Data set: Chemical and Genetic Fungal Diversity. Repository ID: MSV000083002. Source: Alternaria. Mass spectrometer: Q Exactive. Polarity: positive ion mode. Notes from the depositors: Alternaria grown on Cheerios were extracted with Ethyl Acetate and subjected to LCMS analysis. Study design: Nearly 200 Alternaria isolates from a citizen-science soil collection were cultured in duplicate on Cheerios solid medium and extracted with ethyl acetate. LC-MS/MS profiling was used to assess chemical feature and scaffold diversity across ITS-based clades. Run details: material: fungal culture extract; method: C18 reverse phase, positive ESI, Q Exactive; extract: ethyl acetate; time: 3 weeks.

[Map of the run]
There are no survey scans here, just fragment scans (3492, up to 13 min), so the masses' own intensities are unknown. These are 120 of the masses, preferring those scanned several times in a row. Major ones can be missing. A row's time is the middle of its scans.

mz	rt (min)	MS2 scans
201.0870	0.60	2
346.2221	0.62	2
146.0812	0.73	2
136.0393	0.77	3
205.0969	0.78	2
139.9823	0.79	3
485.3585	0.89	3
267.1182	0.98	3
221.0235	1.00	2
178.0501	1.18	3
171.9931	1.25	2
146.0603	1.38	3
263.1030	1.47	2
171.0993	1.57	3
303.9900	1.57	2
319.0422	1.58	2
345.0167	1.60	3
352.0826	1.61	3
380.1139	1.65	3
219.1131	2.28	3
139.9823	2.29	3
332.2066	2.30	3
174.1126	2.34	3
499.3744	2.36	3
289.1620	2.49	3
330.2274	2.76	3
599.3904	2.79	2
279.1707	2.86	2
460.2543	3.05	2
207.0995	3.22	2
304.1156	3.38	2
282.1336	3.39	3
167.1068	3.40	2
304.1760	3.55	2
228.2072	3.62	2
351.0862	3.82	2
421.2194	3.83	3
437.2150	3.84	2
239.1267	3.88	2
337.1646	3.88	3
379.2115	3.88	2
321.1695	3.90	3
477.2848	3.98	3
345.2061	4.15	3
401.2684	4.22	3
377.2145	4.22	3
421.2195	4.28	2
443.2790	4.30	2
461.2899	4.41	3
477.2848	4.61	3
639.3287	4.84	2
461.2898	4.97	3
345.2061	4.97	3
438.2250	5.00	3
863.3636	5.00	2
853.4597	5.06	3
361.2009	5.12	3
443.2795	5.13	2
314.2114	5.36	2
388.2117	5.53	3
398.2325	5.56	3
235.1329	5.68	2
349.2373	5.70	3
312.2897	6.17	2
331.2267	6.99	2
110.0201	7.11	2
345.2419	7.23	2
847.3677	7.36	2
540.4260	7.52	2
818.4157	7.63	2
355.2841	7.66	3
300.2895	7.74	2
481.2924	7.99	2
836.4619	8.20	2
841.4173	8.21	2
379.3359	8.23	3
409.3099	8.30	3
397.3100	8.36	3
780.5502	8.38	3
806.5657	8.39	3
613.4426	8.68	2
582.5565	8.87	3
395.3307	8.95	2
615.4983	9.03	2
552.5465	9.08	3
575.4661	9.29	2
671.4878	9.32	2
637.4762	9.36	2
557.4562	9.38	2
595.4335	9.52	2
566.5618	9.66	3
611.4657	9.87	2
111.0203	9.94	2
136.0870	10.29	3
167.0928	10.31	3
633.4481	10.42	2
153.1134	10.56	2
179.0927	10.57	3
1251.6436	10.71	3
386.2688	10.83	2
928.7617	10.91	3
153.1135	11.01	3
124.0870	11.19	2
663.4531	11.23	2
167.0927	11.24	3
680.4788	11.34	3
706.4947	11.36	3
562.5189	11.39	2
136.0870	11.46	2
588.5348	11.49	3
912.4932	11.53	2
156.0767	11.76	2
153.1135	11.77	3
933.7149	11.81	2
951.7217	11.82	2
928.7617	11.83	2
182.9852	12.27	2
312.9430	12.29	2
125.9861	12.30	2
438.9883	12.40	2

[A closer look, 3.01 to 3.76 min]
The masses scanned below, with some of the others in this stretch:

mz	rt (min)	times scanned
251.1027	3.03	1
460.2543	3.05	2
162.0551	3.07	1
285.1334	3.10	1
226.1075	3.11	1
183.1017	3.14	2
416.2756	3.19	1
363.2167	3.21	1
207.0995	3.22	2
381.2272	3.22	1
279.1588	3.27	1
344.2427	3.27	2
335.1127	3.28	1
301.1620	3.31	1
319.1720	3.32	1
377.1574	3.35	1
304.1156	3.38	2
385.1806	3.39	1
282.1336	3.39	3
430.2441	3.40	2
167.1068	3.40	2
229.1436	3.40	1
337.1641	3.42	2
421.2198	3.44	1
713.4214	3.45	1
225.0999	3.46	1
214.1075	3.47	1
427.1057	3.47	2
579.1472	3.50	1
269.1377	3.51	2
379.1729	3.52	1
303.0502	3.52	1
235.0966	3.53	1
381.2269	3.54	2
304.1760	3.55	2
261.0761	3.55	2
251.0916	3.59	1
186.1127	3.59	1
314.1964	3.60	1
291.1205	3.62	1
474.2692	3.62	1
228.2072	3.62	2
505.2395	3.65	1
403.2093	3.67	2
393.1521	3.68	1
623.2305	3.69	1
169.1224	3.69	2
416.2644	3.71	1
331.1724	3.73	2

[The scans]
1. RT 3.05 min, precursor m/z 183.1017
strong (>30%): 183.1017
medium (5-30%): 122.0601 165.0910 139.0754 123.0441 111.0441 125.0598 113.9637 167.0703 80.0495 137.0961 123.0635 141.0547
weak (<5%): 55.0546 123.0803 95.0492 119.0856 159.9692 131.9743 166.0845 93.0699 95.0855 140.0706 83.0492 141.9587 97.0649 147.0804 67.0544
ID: C10H15O3+; most likely C10H14O3 as [M+H]+. No structure assigned. Confidence 0.76.
Peak formulas, by exact mass: 183.1017 = precursor | 167.0703 = C9H11O3+ (CH4 lost) | 165.0910 = C10H13O2+ (H2O lost) | 147.0804 = C10H11O+ (2 H2O lost) | 141.0547 = C7H9O3+ (C3H6 lost) | 139.0754 = C8H11O2+ (C2H4O lost) | 137.0961 = C9H13O+ (CH2O2 lost) | 125.0598 = C7H9O2+ (C3H6O lost) | 123.0803 = C8H11O+ (C2H4O2 lost) | 123.0441 = C7H7O2+ (C3H8O lost) | 119.0856 = C9H11+ (CH2O2 + H2O lost) | 111.0441 = C6H7O2+ (C4H8O lost) | 97.0649 = C6H9O+ (C4H6O2 lost) | 95.0855 = C7H11+ (C3H4O3 lost) | 95.0492 = C6H7O+ (C4H8O2 lost) | 93.0699 = C7H9+ (C3H6O3 lost) | 83.0492 = C5H7O+ (C5H8O2 lost) | 67.0544 = C5H7+ (C5H8O3 lost) | 55.0546 = C4H7+ (C6H8O3 lost)

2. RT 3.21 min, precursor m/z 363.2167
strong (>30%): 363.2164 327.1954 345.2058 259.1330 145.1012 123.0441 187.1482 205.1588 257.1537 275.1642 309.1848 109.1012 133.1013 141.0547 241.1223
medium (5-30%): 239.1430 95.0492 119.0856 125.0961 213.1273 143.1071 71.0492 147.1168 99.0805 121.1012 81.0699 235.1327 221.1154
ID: Ion formula C21H31O5+; adduct and structure open. Confidence 1.00.
Peak formulas, by exact mass: 363.2164 = precursor | 345.2058 = C21H29O4+ (H2O lost) | 327.1954 = C21H27O3+ (2 H2O lost) | 309.1848 = C21H25O2+ (3 H2O lost) | 275.1642 = C17H23O3+ (C4H8O2 lost) | 259.1330 = C16H19O3+ (C5H12O2 lost) | 257.1537 = C17H21O2+ (C4H10O3 lost) | 235.1327 = C14H19O3+ (C7H12O2 lost) | 213.1273 = C15H17O+ (C6H14O4 lost) | 205.1588 = C14H21O+ (C7H10O4 lost) | 187.1482 = C14H19+ (C7H12O5 lost) | 147.1168 = C11H15+ | 145.1012 = C11H13+ | 143.1071 = C8H15O2+ | 141.0547 = C7H9O3+ | 133.1013 = C10H13+ | 125.0961 = C8H13O+ | 123.0441 = C7H7O2+ | 119.0856 = C9H11+ | 109.1012 = C8H13+ | 99.0805 = C6H11O+ | 95.0492 = C6H7O+ | 81.0699 = C6H9+ | 71.0492 = C4H7O+

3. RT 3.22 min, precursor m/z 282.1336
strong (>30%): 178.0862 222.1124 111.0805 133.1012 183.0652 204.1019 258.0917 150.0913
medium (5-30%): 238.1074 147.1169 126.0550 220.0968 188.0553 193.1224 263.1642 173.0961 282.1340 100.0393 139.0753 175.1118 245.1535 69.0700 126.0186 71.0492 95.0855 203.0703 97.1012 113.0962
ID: C14H20NO5+; most likely C14H19NO5 as [M+H]+. No structure assigned. Confidence 0.91.
Peak formulas, by exact mass: 282.1340 = precursor | 238.1074 = C12H16NO4+ (C2H4O lost) | 222.1124 = C12H16NO3+ (C2H4O2 lost) | 220.0968 = C12H14NO3+ (C2H6O2 lost) | 204.1019 = C12H14NO2+ (C2H6O3 lost) | 203.0703 = C12H11O3+ | 193.1224 = C12H17O2+ (C2H3NO3 lost) | 188.0553 = C7H10NO5+ (C7H10 lost) | 183.0652 = C9H11O4+ (C5H9NO lost) | 178.0862 = C10H12NO2+ (C4H8O3 lost) | 175.1118 = C12H15O+ (C2H5NO4 lost) | 173.0961 = C12H13O+ (C2H7NO4 lost) | 150.0913 = C9H12NO+ (C5H8O4 lost) | 147.1169 = C11H15+ (C3H5NO5 lost) | 139.0753 = C8H11O2+ (C6H9NO3 lost) | 133.1012 = C10H13+ (C4H7NO5 lost) | 126.0550 = C6H8NO2+ (C8H12O3 lost) | 126.0186 = C5H4NO3+ (C9H16O2 lost) | 113.0962 = C7H13O+ (C7H7NO4 lost) | 111.0805 = C7H11O+ (C7H9NO4 lost) | 100.0393 = C4H6NO2+ (C10H14O3 lost) | 97.1012 = C7H13+ (C7H7NO5 lost) | 95.0855 = C7H11+ (C7H9NO5 lost) | 71.0492 = C4H7O+ | 69.0700 = C5H9+

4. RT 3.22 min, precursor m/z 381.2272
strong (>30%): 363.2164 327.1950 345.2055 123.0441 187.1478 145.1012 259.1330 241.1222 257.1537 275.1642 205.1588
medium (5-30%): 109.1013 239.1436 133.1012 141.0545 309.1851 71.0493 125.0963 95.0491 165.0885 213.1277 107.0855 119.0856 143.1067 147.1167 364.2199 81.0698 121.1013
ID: Ion formula C21H33O6+; adduct and structure open. Confidence 0.99.
Peak formulas, by exact mass: 363.2164 = C21H31O5+ (H2O lost) | 345.2055 = C21H29O4+ (2 H2O lost) | 327.1950 = C21H27O3+ (3 H2O lost) | 309.1851 = C21H25O2+ | 275.1642 = C17H23O3+ (C4H10O3 lost) | 205.1588 = C14H21O+ (C7H12O5 lost) | 187.1478 = C14H19+ (C7H14O6 lost) | 147.1167 = C11H15+ | 145.1012 = C11H13+ | 143.1067 = C8H15O2+ | 141.0545 = C7H9O3+ | 133.1012 = C10H13+ | 125.0963 = C8H13O+ | 123.0441 = C7H7O2+ | 119.0856 = C9H11+ | 109.1013 = C8H13+ | 107.0855 = C8H11+ | 95.0491 = C6H7O+ | 81.0698 = C6H9+ | 71.0493 = C4H7O+

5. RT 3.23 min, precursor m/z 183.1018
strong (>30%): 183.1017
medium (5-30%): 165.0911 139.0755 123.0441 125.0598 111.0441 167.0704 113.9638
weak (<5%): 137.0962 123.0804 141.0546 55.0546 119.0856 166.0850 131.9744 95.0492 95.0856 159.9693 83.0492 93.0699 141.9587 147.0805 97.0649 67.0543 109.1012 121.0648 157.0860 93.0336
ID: C10H15O3+; most likely C10H14O3 as [M+H]+. No structure assigned. Confidence 0.88.
Peak formulas, by exact mass: 183.1017 = precursor | 167.0704 = C9H11O3+ (CH4 lost) | 165.0911 = C10H13O2+ (H2O lost) | 157.0860 = C8H13O3+ (C2H2 lost) | 147.0805 = C10H11O+ (2 H2O lost) | 141.0546 = C7H9O3+ (C3H6 lost) | 139.0755 = C8H11O2+ (C2H4O lost) | 137.0962 = C9H13O+ (CH2O2 lost) | 125.0598 = C7H9O2+ (C3H6O lost) | 123.0804 = C8H11O+ (C2H4O2 lost) | 123.0441 = C7H7O2+ (C3H8O lost) | 121.0648 = C8H9O+ (C2H6O2 lost) | 119.0856 = C9H11+ (CH2O2 + H2O lost) | 111.0441 = C6H7O2+ (C4H8O lost) | 109.1012 = C8H13+ (C2H2O3 lost) | 97.0649 = C6H9O+ (C4H6O2 lost) | 95.0856 = C7H11+ (C3H4O3 lost) | 95.0492 = C6H7O+ (C4H8O2 lost) | 93.0699 = C7H9+ (C3H6O3 lost) | 93.0336 = C6H5O+ (C4H10O2 lost) | 83.0492 = C5H7O+ (C5H8O2 lost) | 67.0543 = C5H7+ (C5H8O3 lost) | 55.0546 = C4H7+ (C6H8O3 lost)

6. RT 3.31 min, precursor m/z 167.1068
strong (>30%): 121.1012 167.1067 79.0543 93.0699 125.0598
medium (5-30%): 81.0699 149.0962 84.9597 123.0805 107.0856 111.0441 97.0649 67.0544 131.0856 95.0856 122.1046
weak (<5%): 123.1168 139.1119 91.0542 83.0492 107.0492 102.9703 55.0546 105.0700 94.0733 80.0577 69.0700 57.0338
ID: Ion formula C10H15O2+; adduct and structure open. Confidence 1.00.
Peak formulas, by exact mass: 167.1067 = precursor | 149.0962 = C10H13O+ (H2O lost) | 139.1119 = C9H15O+ (CO lost) | 131.0856 = C10H11+ (2 H2O lost) | 125.0598 = C7H9O2+ (C3H6 lost) | 123.1168 = C9H15+ (CO2 lost) | 123.0805 = C8H11O+ (C2H4O lost) | 111.0441 = C6H7O2+ (C4H8 lost) | 107.0856 = C8H11+ (C2H4O2 lost) | 97.0649 = C6H9O+ (C4H6O lost) | 95.0856 = C7H11+ (C3H4O2 lost) | 93.0699 = C7H9+ (C3H6O2 lost) | 81.0699 = C6H9+ (C4H6O2 lost) | 79.0543 = C6H7+ (C4H8O2 lost) | 67.0544 = C5H7+ (C5H8O2 lost)

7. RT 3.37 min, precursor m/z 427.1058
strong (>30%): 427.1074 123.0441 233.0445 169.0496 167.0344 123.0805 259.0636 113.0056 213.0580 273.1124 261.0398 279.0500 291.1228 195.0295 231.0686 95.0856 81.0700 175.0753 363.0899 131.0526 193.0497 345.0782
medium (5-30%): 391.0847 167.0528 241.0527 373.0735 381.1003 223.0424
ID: Ion formula C19H23O9S+; adduct and structure open. Confidence 0.99.
Peak formulas, by exact mass: 427.1074 = precursor | 391.0847 = C19H19O7S+ (2 H2O lost) | 381.1003 = C18H21O7S+ (CH2O2 lost) | 373.0735 = C19H17O6S+ (3 H2O lost) | 363.0899 = C18H19O6S+ (CH2O2 + H2O lost) | 345.0782 = C18H17O5S+ | 291.1228 = C16H19O5+ (C3H4O4S lost) | 279.0500 = C13H11O7+ (C6H12O2S lost) | 273.1124 = C16H17O4+ (C3H6O5S lost) | 261.0398 = C13H9O6+ (C6H14O3S lost) | 259.0636 = C11H15O5S+ (C8H8O4 lost) | 241.0527 = C11H13O4S+ (C8H10O5 lost) | 233.0445 = C12H9O5+ (C7H14O4S lost) | 231.0686 = C10H15O4S+ (C9H8O5 lost) | 223.0424 = C11H11O3S+ | 213.0580 = C10H13O3S+ | 195.0295 = C9H7O5+ | 193.0497 = C10H9O4+ | 175.0753 = C11H11O2+ | 169.0496 = C8H9O4+ | 167.0528 = C9H11OS+ | 167.0344 = C8H7O4+ | 131.0526 = C6H11OS+ | 123.0805 = C8H11O+ | 123.0441 = C7H7O2+ | 113.0056 = C5H5OS+ | 95.0856 = C7H11+ | 81.0700 = C6H9+

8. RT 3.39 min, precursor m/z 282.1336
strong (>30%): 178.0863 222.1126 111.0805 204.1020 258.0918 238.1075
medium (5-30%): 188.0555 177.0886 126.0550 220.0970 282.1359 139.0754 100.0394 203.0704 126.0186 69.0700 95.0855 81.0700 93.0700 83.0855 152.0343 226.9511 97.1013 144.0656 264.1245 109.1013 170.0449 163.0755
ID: C14H20NO5+; most likely C14H19NO5 as [M+H]+. No structure assigned. Confidence 0.92.
Peak formulas, by exact mass: 282.1359 = precursor | 238.1075 = C12H16NO4+ (C2H4O lost) | 222.1126 = C12H16NO3+ (C2H4O2 lost) | 220.0970 = C12H14NO3+ (C2H6O2 lost) | 204.1020 = C12H14NO2+ (C2H6O3 lost) | 203.0704 = C12H11O3+ | 188.0555 = C7H10NO5+ (C7H10 lost) | 178.0863 = C10H12NO2+ (C4H8O3 lost) | 170.0449 = C7H8NO4+ (C7H12O lost) | 163.0755 = C10H11O2+ (C4H9NO3 lost) | 152.0343 = C7H6NO3+ (C7H14O2 lost) | 144.0656 = C6H10NO3+ (C8H10O2 lost) | 139.0754 = C8H11O2+ (C6H9NO3 lost) | 126.0550 = C6H8NO2+ (C8H12O3 lost) | 126.0186 = C5H4NO3+ (C9H16O2 lost) | 111.0805 = C7H11O+ (C7H9NO4 lost) | 109.1013 = C8H13+ (C6H7NO5 lost) | 100.0394 = C4H6NO2+ (C10H14O3 lost) | 97.1013 = C7H13+ (C7H7NO5 lost) | 95.0855 = C7H11+ (C7H9NO5 lost) | 93.0700 = C7H9+ (C7H11NO5 lost) | 83.0855 = C6H11+ (C8H9NO5 lost) | 81.0700 = C6H9+ | 69.0700 = C5H9+

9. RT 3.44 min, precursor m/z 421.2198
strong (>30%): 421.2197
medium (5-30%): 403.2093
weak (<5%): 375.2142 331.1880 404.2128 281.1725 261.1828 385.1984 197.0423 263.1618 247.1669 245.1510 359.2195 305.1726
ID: C21H34NaO7+; most likely C21H34O7 as [M+Na]+. No structure assigned. Confidence 0.98.
Peak formulas, by exact mass: 421.2197 = precursor | 403.2093 = C21H32NaO6+ (H2O lost) | 375.2142 = C20H32NaO5+ (CH2O2 lost) | 359.2195 = C20H32NaO4+ (CH2O3 lost) | 331.1880 = C18H28NaO4+ (C3H6O3 lost) | 305.1726 = C16H26NaO4+ (C5H8O3 lost) | 281.1725 = C14H26NaO4+ (C7H8O3 lost) | 263.1618 = C14H24NaO3+ (C7H10O4 lost) | 261.1828 = C15H26NaO2+ (C6H8O5 lost) | 247.1669 = C14H24NaO2+ (C7H10O5 lost) | 245.1510 = C14H22NaO2+ (C7H12O5 lost) | 197.0423 = C7H10NaO5+

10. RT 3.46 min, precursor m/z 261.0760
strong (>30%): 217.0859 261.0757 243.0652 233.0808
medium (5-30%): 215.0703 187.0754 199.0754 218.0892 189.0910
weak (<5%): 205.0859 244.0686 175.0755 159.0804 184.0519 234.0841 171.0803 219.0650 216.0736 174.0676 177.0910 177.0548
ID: C14H13O5+; most likely C14H12O5 as [M+H]+. No structure assigned. Confidence 0.90.
Peak formulas, by exact mass: 261.0757 = precursor | 243.0652 = C14H11O4+ (H2O lost) | 233.0808 = C13H13O4+ (CO lost) | 217.0859 = C13H13O3+ (CO2 lost) | 215.0703 = C13H11O3+ (CH2O2 lost) | 199.0754 = C13H11O2+ (CH2O3 lost) | 189.0910 = C12H13O2+ (C2O3 lost) | 187.0754 = C12H11O2+ (C2H2O3 lost)
Ranked candidates: 1-deoxyrubralactone, COc1cc(O)c2c(=O)oc3c(c2c1)C(C)CC3=O as [M+H]+, p=0.19 | Alternarienonic acid, COc1cc(O)c(C(=O)O)c(C2=C(C)CC(O)C2=O)c1 as [M+H-H2O]+, p=0.07 | not listed, p=0.74

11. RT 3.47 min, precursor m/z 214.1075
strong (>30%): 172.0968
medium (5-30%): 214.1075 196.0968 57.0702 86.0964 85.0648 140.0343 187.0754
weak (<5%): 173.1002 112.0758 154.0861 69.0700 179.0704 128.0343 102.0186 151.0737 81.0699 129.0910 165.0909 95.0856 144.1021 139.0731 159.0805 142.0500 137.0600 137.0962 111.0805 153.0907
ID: C10H16NO4+; most likely C10H15NO4 as [M+H]+. No structure assigned. Confidence 0.71.
Peak formulas, by exact mass: 214.1075 = precursor | 196.0968 = C10H14NO3+ (H2O lost) | 172.0968 = C8H14NO3+ (C2H2O lost) | 140.0343 = C6H6NO3+ (C4H10O lost) | 86.0964 = C5H12N+ (C5H4O4 lost) | 85.0648 = C5H9O+ (C5H7NO3 lost) | 57.0702 = C4H9+ (C6H7NO4 lost)

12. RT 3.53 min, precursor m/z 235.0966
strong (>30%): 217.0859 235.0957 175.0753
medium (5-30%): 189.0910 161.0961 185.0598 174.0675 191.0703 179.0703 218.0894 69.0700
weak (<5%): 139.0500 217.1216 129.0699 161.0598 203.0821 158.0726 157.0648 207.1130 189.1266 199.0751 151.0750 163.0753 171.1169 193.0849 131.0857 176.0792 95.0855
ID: C13H15O4+; most likely C13H14O4 as [M+H]+. No structure assigned. Confidence 0.92.
Peak formulas, by exact mass: 235.0957 = precursor | 217.0859 = C13H13O3+ (H2O lost) | 191.0703 = C11H11O3+ (C2H4O lost) | 189.0910 = C12H13O2+ (CH2O2 lost) | 185.0598 = C12H9O2+ | 179.0703 = C10H11O3+ (C3H4O lost) | 175.0753 = C11H11O2+ (C2H4O2 lost) | 161.0961 = C11H13O+ (C2H2O3 lost) | 69.0700 = C5H9+ (C8H6O4 lost)

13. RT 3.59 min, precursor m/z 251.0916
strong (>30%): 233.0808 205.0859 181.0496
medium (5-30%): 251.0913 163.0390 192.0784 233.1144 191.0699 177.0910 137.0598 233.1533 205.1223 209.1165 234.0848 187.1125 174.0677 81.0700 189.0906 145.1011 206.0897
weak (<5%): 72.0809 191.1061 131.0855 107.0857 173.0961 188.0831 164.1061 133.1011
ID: [M+H]+ of C13H14O5, probably Citrinin, CC1=C2C(=COC(C)C2C)C(=O)C(C(=O)O)=C1O. Confidence 0.86.
Peak formulas, by exact mass: 251.0913 = precursor | 233.0808 = C13H13O4+ (H2O lost) | 205.0859 = C12H13O3+ (CH2O2 lost) | 192.0784 = C11H12O3+• | 191.0699 = C11H11O3+ (C2H4O2 lost) | 189.0906 = C12H13O2+ (CH2O3 lost) | 181.0496 = C9H9O4+ (C4H6O lost) | 177.0910 = C11H13O2+ (C2H2O3 lost) | 173.0961 = C12H13O+ (CH2O4 lost) | 163.0390 = C9H7O3+ (C4H8O2 lost) | 145.1011 = C11H13+ (C2H2O5 lost) | 137.0598 = C8H9O2+ (C5H6O3 lost) | 131.0855 = C10H11+ (C3H4O5 lost) | 107.0857 = C8H11+ (C5H4O5 lost) | 81.0700 = C6H9+ (C7H6O5 lost)
Ranked candidates for C13H14O5 [M+H]+: Citrinin, CC1=C2C(=COC(C)C2C)C(=O)C(C(=O)O)=C1O, p=0.86 | not listed, p=0.14

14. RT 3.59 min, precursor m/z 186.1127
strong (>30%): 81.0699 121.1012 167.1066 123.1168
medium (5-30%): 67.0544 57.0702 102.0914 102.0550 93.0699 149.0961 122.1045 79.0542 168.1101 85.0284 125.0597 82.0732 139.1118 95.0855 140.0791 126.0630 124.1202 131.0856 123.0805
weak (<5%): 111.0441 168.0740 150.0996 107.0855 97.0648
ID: C9H16NO3+; most likely C9H15NO3 as [M+H]+. No structure assigned. This scan alone may not settle the call. Confidence 0.75.
Peak formulas, by exact mass: 125.0597 = C7H9O2+ (C2H7NO lost) | 123.0805 = C8H11O+ (CH5NO2 lost) | 111.0441 = C6H7O2+ (C3H9NO lost) | 107.0855 = C8H11+ (CH5NO3 lost) | 102.0914 = C5H12NO+ (C4H4O2 lost) | 102.0550 = C4H8NO2+ (C5H8O lost) | 95.0855 = C7H11+ (C2H5NO3 lost) | 93.0699 = C7H9+ (C2H7NO3 lost) | 85.0284 = C4H5O2+ (C5H11NO lost) | 81.0699 = C6H9+ (C3H7NO3 lost) | 79.0542 = C6H7+ (C3H9NO3 lost) | 67.0544 = C5H7+ (C4H9NO3 lost) | 57.0702 = C4H9+ (C5H7NO3 lost)
Ranked candidates for C9H15NO3 [M+H]+: CC(=O)CC(=O)NC(=O)CC(C)C (in silico), p=0.06 | 2-methyl-N-(3-oxobutanoyl)butanamide, CCC(C)C(=O)NC(=O)CC(C)=O, p=0.05 | N-(3-oxobutanoyl)pentanamide, CCCCC(=O)NC(=O)CC(C)=O, p=0.03 | not listed, p=0.86

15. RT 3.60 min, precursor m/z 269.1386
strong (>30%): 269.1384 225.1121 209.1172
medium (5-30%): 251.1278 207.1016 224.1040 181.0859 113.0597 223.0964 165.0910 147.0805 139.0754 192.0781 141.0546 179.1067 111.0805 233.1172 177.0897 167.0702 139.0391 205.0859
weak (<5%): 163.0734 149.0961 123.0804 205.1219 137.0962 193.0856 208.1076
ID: Ion formula C14H21O5+; adduct and structure open. Confidence 1.00.
Peak formulas, by exact mass: 269.1384 = precursor | 251.1278 = C14H19O4+ (H2O lost) | 233.1172 = C14H17O3+ (2 H2O lost) | 225.1121 = C12H17O4+ (C2H4O lost) | 224.1040 = C12H16O4+• | 223.0964 = C12H15O4+ (C2H6O lost) | 209.1172 = C12H17O3+ (C2H4O2 lost) | 207.1016 = C12H15O3+ (C2H6O2 lost) | 205.1219 = C13H17O2+ (CH2O2 + H2O lost) | 205.0859 = C12H13O3+ | 193.0856 = C11H13O3+ (C3H8O2 lost) | 192.0781 = C11H12O3+• | 181.0859 = C10H13O3+ (C4H8O2 lost) | 179.1067 = C11H15O2+ (C3H6O3 lost) | 167.0702 = C9H11O3+ (C5H10O2 lost) | 165.0910 = C10H13O2+ (C4H8O3 lost) | 149.0961 = C10H13O+ (C4H8O4 lost) | 147.0805 = C10H11O+ (C4H10O4 lost) | 141.0546 = C7H9O3+ (C7H12O2 lost) | 139.0754 = C8H11O2+ (C6H10O3 lost) | 139.0391 = C7H7O3+ (C7H14O2 lost) | 137.0962 = C9H13O+ (C5H8O4 lost) | 123.0804 = C8H11O+ (C6H10O4 lost) | 113.0597 = C6H9O2+ (C8H12O3 lost) | 111.0805 = C7H11O+ (C7H10O4 lost)

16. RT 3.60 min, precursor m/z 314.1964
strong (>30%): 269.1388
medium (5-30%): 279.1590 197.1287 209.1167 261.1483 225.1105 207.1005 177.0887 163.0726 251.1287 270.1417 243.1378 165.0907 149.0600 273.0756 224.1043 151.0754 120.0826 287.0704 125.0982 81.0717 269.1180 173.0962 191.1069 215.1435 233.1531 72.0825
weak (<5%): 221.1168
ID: C16H28NO5+; most likely C16H24O5 as [M+NH4]+. No structure assigned. This scan alone may not settle the call. Confidence 0.76.
Peak formulas, by exact mass: 279.1590 = C16H23O4+ (H2O + NH3 lost) | 269.1388 = C14H21O5+ (C2H7N lost) | 261.1483 = C16H21O3+ (2 H2O + NH3 lost) | 251.1287 = C14H19O4+ | 243.1378 = C16H19O2+ | 233.1531 = C15H21O2+ | 221.1168 = C13H17O3+ | 215.1435 = C15H19O+ | 209.1167 = C12H17O3+ (C4H11NO2 lost) | 165.0907 = C10H13O2+ (C6H15NO3 lost) | 151.0754 = C9H11O2+ (C7H17NO3 lost) | 149.0600 = C9H9O2+

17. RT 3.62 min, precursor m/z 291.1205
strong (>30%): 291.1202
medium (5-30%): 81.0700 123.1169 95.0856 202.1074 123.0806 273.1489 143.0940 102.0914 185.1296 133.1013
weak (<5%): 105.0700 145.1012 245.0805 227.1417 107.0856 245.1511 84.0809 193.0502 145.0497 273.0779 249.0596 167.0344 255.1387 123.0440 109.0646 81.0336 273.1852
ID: By mass alone: 145.1012 C11H13+, 145.0497 C6H9O4+, 133.1013 C10H13+, 123.1169 C9H15+, 123.0806 C8H11O+, 123.0440 C7H7O2+, 109.0646 C7H9O+, 107.0856 C8H11+, 105.0700 C8H9+, 102.0914 C5H12NO+, 95.0856 C7H11+, 84.0809 C5H10N+, 81.0700 C6H9+, 81.0336 C5H5O+. Possible markers: 84.0809 (lysine or pipecolate immonium).

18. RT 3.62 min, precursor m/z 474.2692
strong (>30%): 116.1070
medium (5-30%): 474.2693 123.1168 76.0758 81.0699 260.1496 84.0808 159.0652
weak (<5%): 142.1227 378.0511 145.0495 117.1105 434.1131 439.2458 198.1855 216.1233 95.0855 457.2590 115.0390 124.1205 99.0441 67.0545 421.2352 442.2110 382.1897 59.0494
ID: Tentative composition C23H40NO9+. Confidence 0.51.
Peak formulas, by exact mass: 474.2693 = precursor | 260.1496 = C12H22NO5+ | 159.0652 = C7H11O4+ | 142.1227 = C8H16NO+ | 123.1168 = C9H15+ | 116.1070 = C6H14NO+ | 84.0808 = C5H10N+ | 81.0699 = C6H9+ | 76.0758 = C3H10NO+

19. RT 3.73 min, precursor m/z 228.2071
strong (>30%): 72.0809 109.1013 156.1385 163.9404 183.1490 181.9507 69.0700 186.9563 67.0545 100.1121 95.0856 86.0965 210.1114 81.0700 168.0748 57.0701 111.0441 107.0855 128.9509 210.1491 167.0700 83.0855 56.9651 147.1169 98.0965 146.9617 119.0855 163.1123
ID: Ion formula C12H26N3O+; adduct and structure open. This scan alone may not settle the call. Confidence 0.94.
Peak formulas, by exact mass: 183.1490 = C10H19N2O+ (C2H7N lost) | 156.1385 = C9H18NO+ (C3H8N2 lost) | 119.0855 = C9H11+ | 109.1013 = C8H13+ (C4H13N3O lost) | 107.0855 = C8H11+ | 100.1121 = C6H14N+ (C6H12N2O lost) | 98.0965 = C6H12N+ (C6H14N2O lost) | 95.0856 = C7H11+ (C5H15N3O lost) | 86.0965 = C5H12N+ (C7H14N2O lost) | 83.0855 = C6H11+ (C6H15N3O lost) | 81.0700 = C6H9+ (C6H17N3O lost) | 72.0809 = C4H10N+ (C8H16N2O lost) | 69.0700 = C5H9+ (C7H17N3O lost) | 67.0545 = C5H7+ (C7H19N3O lost) | 57.0701 = C4H9+ (C8H17N3O lost)

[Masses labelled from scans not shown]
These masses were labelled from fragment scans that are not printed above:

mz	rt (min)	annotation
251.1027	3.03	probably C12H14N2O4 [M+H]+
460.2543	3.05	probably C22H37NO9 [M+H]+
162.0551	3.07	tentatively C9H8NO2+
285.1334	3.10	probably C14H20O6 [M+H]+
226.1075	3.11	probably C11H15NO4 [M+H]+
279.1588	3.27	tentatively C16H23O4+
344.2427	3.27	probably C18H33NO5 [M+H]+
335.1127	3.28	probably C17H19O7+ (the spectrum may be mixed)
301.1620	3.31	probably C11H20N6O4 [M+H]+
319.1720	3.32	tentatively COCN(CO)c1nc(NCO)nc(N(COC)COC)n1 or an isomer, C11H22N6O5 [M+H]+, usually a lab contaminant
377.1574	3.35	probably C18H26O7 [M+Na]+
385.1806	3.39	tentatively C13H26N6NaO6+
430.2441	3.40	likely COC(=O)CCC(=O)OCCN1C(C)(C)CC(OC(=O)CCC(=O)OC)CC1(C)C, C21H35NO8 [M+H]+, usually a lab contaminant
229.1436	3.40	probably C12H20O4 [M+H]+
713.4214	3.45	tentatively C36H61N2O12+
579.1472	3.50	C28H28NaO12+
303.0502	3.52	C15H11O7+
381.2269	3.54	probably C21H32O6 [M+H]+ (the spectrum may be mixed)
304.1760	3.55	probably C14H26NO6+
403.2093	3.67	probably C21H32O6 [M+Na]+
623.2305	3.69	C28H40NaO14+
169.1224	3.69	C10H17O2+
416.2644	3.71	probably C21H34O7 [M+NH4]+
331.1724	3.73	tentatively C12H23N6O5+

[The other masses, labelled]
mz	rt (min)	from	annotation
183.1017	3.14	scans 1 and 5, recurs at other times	probably C10H14O3 [M+H]+ (perhaps background, or a peak's tail)
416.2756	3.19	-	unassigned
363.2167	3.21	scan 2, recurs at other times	C21H31O5+ (perhaps background, or a peak's tail)
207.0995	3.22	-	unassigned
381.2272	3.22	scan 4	C21H33O6+
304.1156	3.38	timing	probably [M+Na]+ of the molecule that gives 282.1336 (C14H19NO5)
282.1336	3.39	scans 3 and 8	probably C14H19NO5 [M+H]+
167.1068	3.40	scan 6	C10H15O2+
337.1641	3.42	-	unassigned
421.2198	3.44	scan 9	probably C21H34O7 [M+Na]+
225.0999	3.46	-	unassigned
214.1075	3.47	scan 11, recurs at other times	probably C10H15NO4 [M+H]+ (perhaps background, or a peak's tail)
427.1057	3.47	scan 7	C19H23O9S+
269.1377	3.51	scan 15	C14H21O5+
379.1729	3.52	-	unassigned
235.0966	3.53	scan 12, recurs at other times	probably C13H14O4 [M+H]+ (perhaps background, or a peak's tail)
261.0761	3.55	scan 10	probably C14H12O5 [M+H]+
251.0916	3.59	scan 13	likely Citrinin, C13H14O5 [M+H]+
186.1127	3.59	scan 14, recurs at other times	probably C9H15NO3 [M+H]+ (perhaps background, or a peak's tail)
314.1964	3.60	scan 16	probably C16H24O5 [M+NH4]+
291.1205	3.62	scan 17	unassigned
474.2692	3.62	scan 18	tentatively C23H40NO9+
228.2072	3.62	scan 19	probably C12H26N3O+
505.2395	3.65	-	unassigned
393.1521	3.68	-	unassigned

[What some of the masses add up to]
- At 3.39 min, 2 masses probably come from one molecule, C14H19NO5: 282.1336 [M+H]+ and 304.1156 [M+Na]+.